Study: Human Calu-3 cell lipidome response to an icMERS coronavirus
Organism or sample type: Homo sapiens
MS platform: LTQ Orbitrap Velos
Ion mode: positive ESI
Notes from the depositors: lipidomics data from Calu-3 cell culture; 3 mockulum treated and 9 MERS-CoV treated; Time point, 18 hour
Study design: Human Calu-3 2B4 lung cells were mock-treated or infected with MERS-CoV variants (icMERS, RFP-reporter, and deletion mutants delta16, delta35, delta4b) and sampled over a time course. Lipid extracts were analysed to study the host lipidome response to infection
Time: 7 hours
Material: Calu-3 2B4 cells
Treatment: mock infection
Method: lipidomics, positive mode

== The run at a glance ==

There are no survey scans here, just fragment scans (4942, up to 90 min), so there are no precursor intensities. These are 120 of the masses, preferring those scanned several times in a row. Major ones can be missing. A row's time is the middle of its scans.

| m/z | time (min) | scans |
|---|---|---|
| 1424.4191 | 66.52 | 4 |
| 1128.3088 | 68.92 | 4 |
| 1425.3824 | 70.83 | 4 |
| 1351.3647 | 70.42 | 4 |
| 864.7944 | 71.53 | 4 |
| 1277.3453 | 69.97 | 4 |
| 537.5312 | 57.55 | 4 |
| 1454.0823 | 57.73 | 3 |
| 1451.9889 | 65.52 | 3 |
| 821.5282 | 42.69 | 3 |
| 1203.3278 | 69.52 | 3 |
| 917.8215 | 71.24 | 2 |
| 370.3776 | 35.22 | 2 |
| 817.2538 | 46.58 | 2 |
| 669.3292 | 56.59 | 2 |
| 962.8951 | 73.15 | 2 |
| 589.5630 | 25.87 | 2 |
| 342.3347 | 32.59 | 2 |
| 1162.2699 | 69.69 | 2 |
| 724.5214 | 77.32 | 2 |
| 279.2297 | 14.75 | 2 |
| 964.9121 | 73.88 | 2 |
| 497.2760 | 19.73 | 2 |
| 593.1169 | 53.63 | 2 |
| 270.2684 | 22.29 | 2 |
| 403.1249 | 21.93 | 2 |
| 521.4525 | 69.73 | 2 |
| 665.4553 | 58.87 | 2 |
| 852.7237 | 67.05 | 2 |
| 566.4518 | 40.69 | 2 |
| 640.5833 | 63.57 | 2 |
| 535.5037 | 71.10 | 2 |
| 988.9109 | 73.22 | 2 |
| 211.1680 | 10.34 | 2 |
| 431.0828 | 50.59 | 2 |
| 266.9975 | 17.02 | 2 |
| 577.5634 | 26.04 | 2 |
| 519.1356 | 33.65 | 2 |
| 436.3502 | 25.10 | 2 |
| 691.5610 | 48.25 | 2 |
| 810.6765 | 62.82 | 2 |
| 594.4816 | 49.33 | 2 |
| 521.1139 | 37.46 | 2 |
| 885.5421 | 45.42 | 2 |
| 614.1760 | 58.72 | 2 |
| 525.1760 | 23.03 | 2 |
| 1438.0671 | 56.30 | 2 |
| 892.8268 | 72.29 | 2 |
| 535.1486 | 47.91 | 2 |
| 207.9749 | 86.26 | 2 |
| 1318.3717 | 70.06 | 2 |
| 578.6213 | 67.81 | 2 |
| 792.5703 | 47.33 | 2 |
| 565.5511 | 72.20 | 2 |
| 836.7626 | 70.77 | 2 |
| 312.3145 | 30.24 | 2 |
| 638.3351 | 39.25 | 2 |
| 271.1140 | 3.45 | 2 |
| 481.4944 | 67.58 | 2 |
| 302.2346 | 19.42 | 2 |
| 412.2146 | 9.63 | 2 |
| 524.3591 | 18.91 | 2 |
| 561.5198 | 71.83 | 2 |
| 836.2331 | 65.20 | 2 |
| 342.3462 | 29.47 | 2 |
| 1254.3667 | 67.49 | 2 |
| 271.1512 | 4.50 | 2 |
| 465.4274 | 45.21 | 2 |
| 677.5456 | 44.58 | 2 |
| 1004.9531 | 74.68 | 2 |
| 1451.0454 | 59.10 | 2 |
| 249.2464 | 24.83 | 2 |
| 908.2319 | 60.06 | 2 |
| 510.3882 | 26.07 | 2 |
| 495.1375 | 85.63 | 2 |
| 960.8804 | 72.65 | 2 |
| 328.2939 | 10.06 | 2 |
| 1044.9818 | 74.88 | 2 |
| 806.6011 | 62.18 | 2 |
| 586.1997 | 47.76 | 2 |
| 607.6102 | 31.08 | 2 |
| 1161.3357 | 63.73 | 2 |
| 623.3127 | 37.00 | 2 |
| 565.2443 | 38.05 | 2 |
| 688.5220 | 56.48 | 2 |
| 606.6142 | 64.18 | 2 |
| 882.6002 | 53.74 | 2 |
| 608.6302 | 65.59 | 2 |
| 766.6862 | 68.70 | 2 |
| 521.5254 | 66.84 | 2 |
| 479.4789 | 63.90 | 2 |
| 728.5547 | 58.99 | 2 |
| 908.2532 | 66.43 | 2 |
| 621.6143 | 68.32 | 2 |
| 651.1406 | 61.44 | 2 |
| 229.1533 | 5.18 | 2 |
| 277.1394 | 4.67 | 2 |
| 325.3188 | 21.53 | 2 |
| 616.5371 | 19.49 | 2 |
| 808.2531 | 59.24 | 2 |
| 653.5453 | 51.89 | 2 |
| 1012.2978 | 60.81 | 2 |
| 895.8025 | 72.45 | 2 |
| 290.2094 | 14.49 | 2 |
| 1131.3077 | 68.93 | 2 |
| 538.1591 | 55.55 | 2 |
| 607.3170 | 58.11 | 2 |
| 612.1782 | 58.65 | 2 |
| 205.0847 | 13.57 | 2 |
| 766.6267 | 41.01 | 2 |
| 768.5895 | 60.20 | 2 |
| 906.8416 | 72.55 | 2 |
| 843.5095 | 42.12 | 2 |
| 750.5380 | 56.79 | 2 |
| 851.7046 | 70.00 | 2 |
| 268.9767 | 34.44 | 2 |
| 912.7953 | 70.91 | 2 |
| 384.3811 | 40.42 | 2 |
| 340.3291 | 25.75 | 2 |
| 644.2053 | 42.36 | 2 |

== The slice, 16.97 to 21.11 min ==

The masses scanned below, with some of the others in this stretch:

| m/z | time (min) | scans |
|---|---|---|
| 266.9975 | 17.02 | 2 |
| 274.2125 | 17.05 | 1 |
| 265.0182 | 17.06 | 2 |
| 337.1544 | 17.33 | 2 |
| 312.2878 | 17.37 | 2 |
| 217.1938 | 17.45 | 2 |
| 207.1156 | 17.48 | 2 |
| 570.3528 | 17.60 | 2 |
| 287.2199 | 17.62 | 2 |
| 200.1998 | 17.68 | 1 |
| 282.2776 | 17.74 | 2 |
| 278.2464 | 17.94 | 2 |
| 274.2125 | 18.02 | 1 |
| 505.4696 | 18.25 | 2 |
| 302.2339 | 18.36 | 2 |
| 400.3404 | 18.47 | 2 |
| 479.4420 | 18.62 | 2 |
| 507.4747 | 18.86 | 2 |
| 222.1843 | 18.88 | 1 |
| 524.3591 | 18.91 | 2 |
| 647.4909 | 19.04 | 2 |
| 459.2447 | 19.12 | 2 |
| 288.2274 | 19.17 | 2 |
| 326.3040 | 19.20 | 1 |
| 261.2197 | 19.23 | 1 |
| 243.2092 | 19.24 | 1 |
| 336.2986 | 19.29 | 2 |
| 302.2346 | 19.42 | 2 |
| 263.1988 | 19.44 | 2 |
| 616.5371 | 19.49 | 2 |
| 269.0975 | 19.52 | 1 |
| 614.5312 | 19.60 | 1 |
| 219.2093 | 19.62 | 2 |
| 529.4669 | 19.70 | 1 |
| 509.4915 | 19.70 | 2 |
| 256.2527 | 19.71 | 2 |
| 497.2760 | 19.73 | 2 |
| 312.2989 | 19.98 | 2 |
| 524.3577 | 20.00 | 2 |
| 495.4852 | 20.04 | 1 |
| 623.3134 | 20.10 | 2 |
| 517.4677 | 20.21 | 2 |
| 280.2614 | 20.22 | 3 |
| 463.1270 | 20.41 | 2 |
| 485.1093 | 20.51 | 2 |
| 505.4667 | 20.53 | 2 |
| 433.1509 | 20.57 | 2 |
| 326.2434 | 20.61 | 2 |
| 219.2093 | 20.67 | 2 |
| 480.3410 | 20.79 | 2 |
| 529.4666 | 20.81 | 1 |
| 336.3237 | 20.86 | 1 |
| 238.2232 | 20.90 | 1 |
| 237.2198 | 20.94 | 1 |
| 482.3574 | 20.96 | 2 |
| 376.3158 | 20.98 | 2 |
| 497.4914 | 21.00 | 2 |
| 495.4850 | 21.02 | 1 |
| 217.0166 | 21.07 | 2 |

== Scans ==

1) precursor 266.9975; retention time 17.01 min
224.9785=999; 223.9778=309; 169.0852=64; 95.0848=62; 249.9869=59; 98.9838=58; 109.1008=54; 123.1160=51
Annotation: No confident match or formula.

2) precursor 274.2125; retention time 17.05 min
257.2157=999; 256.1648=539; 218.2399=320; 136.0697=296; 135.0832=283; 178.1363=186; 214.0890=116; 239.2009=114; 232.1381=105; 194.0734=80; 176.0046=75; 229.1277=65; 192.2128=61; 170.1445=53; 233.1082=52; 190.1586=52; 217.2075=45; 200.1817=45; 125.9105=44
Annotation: Ion formula C16H29NNaO+; adduct and structure open. This ion alone may not settle the call. Some main peaks are unassigned, so the spectrum may be mixed.

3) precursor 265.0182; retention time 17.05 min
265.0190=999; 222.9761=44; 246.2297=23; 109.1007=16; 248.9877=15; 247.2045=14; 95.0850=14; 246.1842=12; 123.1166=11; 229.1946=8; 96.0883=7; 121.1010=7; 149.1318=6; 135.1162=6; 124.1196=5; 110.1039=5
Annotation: Unassigned.

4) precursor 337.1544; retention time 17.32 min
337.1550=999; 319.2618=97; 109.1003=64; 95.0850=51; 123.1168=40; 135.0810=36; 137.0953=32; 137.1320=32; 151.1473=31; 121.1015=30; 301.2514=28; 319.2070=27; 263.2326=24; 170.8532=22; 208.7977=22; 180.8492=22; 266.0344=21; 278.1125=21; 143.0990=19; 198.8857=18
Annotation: Low-mass fragments fit 151.1473 C11H19+, 137.1320 C10H17+, 123.1168 C9H15+, 121.1015 C9H13+, 109.1003 C8H13+, 95.0850 C7H11+.

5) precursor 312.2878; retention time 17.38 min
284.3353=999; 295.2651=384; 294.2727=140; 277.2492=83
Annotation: Tentative composition C19H38NO2+. Some main peaks are unassigned, so the spectrum may be mixed.

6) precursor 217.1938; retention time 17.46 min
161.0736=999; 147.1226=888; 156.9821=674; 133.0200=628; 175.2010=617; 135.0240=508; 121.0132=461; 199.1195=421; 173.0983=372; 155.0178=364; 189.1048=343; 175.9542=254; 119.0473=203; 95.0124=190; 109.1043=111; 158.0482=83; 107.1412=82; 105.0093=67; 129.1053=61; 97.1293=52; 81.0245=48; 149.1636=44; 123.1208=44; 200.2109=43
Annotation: Ion formula C16H25+; adduct and structure open. This scan alone may not settle the call. Some main peaks are unassigned, so the spectrum may be mixed.

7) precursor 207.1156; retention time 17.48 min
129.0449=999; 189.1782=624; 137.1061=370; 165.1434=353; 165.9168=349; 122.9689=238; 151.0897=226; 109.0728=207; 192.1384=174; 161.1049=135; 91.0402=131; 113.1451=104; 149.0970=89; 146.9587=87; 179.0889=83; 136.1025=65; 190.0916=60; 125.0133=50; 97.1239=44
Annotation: Ion formula C16H15+; adduct and structure open. This scan alone may not settle the call. Some main peaks are unassigned, so the spectrum may be mixed.

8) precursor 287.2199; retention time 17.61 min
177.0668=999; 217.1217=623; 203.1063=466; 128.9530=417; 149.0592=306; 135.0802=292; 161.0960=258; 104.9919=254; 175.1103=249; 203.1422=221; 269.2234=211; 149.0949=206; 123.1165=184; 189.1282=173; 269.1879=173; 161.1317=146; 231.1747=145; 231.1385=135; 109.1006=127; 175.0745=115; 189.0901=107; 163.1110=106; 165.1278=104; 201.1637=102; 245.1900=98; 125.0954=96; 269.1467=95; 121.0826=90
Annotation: Tentative composition C16H31O4+. This scan alone may not settle the call.

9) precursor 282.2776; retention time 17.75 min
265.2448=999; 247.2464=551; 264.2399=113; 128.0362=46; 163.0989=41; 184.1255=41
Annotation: Ion formula C18H36NO+; adduct and structure open. This scan alone may not settle the call. Some main peaks are unassigned, so the spectrum may be mixed.

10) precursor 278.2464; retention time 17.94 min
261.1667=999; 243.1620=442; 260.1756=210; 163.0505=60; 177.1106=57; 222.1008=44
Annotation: Ion formula C18H32NO+; adduct and structure open. This scan alone may not settle the call. Some main peaks are unassigned, so the spectrum may be mixed.

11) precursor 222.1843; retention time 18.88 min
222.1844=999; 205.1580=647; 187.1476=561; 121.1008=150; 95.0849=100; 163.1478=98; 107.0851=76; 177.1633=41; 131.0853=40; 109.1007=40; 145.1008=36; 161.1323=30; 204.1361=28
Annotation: Ion formula C14H24NO+; adduct and structure open.
Annotated peaks: 95.0849 C7H11+; 107.0851 C8H11+; 109.1007 C8H13+; 121.1008 C9H13+; 145.1008 C11H13+; 161.1323 C12H17+ (loss of C2H7NO); 163.1478 C12H19+ (loss of C2H5NO); 177.1633 C13H21+ (loss of CH3NO); 187.1476 C14H19+ (loss of H2O + NH3); 205.1580 C14H21O+ (loss of NH3); 222.1844 C14H24NO+ precursor

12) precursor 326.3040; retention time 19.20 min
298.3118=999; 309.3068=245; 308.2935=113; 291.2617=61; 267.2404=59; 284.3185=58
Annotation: Ion formula C20H40NO2+; adduct and structure open. This scan alone may not settle the call.

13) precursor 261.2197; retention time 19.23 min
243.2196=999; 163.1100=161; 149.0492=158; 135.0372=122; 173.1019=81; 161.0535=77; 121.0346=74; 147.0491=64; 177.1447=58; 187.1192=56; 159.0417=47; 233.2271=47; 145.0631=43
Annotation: Ion formula C18H29O+; adduct and structure open. This scan alone may not settle the call. Some main peaks are unassigned, so the spectrum may be mixed.

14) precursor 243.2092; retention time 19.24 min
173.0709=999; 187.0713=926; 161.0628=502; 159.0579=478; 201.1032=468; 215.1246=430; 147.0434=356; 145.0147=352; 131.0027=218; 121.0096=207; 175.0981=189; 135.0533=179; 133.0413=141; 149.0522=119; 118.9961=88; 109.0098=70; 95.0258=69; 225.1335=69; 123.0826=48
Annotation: Ion formula C18H27+; adduct and structure open. This scan alone may not settle the call. Some main peaks are unassigned, so the spectrum may be mixed.

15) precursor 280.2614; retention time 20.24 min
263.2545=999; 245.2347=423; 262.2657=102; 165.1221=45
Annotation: Tentative composition C18H34NO+. Some main peaks are unassigned, so the spectrum may be mixed.

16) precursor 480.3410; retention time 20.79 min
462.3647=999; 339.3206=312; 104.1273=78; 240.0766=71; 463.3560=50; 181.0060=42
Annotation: Ion formula C24H51NO6P+; adduct and structure open. This scan alone may not settle the call. Some main peaks are unassigned, so the spectrum may be mixed.

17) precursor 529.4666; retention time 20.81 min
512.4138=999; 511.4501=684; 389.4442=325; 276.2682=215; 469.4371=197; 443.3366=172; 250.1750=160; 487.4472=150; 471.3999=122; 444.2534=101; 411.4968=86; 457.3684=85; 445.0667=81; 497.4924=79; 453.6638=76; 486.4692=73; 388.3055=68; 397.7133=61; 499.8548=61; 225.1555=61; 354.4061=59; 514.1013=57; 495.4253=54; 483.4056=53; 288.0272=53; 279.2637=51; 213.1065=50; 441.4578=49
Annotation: Ion formula C32H62N2NaO2+; adduct and structure open. This ion alone may not settle the call.

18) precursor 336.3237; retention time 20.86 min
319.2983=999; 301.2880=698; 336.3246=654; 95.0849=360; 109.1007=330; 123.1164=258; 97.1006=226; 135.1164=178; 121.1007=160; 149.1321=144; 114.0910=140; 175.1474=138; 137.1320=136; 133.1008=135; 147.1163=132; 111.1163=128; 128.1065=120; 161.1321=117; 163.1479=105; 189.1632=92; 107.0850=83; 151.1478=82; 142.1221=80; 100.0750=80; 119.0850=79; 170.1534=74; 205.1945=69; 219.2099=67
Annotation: Tentatively the lipid FA 22:2 amide (C22H41NO, [M+H]+).
Annotated peaks: 95.0849 C7H11+; 97.1006 C7H13+; 100.0750 C5H10NO+; 107.0850 C8H11+; 109.1007 C8H13+; 111.1163 C8H15+; 114.0910 C6H12NO+; 119.0850 C9H11+; 121.1007 C9H13+; 123.1164 C9H15+; 128.1065 C7H14NO+; 133.1008 C10H13+; 135.1164 C10H15+; 137.1320 C10H17+; 142.1221 C8H16NO+; 147.1163 C11H15+; 149.1321 C11H17+; 151.1478 C11H19+; 161.1321 C12H17+; 163.1479 C12H19+; 170.1534 C10H20NO+; 175.1474 C13H19+; 205.1945 C15H25+; 219.2099 C16H27+; 301.2880 C22H37+ (loss of H2O + NH3); 319.2983 C22H39O+ (loss of NH3); 336.3246 C22H42NO+ precursor

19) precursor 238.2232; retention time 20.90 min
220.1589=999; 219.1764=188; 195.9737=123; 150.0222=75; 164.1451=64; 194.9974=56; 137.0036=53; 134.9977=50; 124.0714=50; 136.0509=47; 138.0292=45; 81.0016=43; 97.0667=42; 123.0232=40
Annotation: Tentative composition C16H29O+. What was isolated is the M+1 isotope of that ion.

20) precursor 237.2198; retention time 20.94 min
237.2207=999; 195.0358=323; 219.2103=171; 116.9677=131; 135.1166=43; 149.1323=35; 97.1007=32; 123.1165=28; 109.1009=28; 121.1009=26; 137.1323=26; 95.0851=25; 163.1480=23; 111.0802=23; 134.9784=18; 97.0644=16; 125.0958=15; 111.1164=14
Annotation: Ion formula C16H29O+; adduct and structure open.

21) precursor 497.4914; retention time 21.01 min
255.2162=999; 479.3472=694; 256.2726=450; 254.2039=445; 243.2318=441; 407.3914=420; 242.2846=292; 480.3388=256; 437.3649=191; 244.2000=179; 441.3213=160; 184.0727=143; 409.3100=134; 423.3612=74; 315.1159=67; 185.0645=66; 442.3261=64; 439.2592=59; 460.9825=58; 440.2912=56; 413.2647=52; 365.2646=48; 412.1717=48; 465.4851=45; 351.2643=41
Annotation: Tentative composition C31H63N2O2+. What was isolated is the M+2 isotope of that ion.

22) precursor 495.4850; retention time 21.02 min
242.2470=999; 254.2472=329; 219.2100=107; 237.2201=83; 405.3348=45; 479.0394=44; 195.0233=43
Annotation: Tentative composition C31H63N2O2+.
Annotated peaks: 219.2100 C16H27+; 237.2201 C16H29O+; 242.2470 C15H32NO+; 254.2472 C16H32NO+
Chance of each structure for C31H62N2O2 [M+H]+: N-[(pentadecanoylamino)methyl]pentadecanamide, CCCCCCCCCCCCCCC(=O)NCNC(=O)CCCCCCCCCCCCCC, p=0.24; other, p=0.76

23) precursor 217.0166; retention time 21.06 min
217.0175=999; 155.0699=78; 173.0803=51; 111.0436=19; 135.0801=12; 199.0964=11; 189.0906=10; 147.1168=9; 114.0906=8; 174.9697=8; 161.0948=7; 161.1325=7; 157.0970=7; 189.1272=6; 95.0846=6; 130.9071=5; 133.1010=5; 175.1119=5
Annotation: Mass differences fit C3H6 to 174.9697. Low-mass fragments fit 111.0436 C6H7O2+.

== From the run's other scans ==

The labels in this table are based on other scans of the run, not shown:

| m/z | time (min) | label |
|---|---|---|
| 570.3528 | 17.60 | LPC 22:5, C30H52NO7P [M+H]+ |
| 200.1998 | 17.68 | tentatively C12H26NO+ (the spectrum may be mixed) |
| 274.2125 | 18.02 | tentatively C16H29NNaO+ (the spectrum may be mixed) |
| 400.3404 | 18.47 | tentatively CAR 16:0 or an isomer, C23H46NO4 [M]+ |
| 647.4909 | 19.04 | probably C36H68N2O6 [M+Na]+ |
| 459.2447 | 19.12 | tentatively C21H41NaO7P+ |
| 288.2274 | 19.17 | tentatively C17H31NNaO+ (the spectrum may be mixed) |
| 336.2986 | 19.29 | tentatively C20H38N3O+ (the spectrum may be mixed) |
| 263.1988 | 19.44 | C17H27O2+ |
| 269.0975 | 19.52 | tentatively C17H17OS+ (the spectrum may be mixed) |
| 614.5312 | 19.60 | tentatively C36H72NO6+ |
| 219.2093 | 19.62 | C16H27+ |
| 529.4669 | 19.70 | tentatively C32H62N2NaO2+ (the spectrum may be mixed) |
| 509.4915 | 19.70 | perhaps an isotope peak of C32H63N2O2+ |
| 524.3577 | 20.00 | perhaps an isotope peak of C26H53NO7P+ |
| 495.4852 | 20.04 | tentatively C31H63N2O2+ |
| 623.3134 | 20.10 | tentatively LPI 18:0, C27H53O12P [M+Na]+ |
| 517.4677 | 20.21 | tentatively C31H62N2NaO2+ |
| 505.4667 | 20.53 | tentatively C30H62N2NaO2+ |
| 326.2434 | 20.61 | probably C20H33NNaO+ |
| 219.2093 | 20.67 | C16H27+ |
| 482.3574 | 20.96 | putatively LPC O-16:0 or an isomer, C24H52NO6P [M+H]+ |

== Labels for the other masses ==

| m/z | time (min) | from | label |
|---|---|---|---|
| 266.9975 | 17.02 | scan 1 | no label |
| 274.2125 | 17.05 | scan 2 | probably C16H29NNaO+ (the spectrum may be mixed) |
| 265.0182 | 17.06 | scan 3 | no label |
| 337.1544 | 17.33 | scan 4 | no label |
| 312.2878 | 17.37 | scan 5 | tentatively C19H38NO2+ (the spectrum may be mixed) |
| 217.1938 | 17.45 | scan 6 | probably C16H25+ (the spectrum may be mixed) |
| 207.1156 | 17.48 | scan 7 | probably C16H15+ (the spectrum may be mixed) |
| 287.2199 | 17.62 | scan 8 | tentatively C16H31O4+ |
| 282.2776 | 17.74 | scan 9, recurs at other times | probably C18H36NO+ (the spectrum may be mixed) (perhaps background, or a peak's tail) |
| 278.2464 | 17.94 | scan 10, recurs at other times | probably C18H32NO+ (the spectrum may be mixed) (perhaps background, or a peak's tail) |
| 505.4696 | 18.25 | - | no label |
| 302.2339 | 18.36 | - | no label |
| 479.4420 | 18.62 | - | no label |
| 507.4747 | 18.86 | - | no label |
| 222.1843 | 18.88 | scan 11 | C14H24NO+ |
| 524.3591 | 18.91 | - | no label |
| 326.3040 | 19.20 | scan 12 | probably C20H40NO2+ |
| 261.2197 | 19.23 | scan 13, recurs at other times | probably C18H29O+ (the spectrum may be mixed) (perhaps background, or a peak's tail) |
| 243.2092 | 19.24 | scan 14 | probably C18H27+ (the spectrum may be mixed) |
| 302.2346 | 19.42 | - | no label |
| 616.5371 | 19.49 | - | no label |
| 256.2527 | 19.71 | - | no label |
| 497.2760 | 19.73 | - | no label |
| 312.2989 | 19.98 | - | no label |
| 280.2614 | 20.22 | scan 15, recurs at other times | tentatively C18H34NO+ (the spectrum may be mixed) (perhaps background, or a peak's tail) |
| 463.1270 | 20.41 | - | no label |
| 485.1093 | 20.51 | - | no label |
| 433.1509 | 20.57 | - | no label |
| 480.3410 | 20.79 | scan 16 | probably C24H51NO6P+ (the spectrum may be mixed) |
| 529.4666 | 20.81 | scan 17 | probably C32H62N2NaO2+ |
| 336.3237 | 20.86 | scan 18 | tentatively FA 22:2 amide, C22H41NO [M+H]+, usually a lab contaminant |
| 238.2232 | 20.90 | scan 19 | perhaps an isotope peak of C16H29O+ |
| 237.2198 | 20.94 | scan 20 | probably C16H29O+ |
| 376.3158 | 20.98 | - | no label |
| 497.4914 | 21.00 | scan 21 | perhaps an isotope peak of C31H63N2O2+ |
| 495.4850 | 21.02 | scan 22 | tentatively C31H63N2O2+ |
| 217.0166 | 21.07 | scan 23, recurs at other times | no label (perhaps background, or a peak's tail) |